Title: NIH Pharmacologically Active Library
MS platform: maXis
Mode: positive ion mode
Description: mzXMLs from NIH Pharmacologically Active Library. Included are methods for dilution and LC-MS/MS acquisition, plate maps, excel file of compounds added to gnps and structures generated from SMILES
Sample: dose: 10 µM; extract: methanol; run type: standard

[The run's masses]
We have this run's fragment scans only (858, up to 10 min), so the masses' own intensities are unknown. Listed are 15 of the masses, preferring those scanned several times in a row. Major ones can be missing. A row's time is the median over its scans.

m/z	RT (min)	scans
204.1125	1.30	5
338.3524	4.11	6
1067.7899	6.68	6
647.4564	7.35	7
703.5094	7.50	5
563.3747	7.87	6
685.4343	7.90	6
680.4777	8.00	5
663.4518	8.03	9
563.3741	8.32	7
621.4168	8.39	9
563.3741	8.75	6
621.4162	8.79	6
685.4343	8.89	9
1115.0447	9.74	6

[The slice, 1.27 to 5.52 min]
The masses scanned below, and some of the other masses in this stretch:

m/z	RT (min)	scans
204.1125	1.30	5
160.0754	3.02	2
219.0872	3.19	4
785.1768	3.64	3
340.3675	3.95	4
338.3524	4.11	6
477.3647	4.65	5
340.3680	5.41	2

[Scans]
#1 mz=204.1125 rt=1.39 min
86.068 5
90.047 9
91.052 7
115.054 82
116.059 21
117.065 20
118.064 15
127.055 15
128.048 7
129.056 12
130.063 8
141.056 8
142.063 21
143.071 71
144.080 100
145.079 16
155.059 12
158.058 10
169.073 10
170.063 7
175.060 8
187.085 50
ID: C11H14N3O+; most likely C11H13N3O as [M+H]+. No structure assigned. Estimated probability 0.94. Likely class: Indoles and derivatives.
Structure candidates for C11H13N3O [M+H]+, most likely first:
- 0.46 5-Carboxamidotryptamine, NCCc1c[nH]c2ccc(C(N)=O)cc12
- 0.30 NC(=O)NCCc1c[nH]c2ccccc12
- 0.24 something else

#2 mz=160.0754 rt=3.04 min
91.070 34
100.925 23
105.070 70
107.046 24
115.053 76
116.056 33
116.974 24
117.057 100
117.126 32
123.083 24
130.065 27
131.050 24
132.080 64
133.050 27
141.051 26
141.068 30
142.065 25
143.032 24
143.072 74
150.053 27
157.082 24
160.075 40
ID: Ion formula C10H10NO+; adduct and structure open. Possibly formed in the source. Estimated probability 0.98.

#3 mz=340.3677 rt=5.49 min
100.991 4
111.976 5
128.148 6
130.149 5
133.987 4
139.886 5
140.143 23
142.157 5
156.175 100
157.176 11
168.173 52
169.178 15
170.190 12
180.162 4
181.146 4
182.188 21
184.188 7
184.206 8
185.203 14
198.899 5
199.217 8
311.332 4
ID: [M+H]+ of C21H45N3: hexetidine, CCCCC(CC)CN1CN(CC(CC)CCCC)CC(C)(N)C1, or an isomer much like it. Estimated probability 1.00.

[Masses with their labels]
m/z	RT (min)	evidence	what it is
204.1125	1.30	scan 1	probably C11H13N3O [M+H]+
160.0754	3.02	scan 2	C10H10NO+
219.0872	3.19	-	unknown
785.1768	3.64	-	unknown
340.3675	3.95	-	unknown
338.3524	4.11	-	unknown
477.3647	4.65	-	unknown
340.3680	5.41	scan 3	hexetidine or an isomer, C21H45N3 [M+H]+, usually a lab contaminant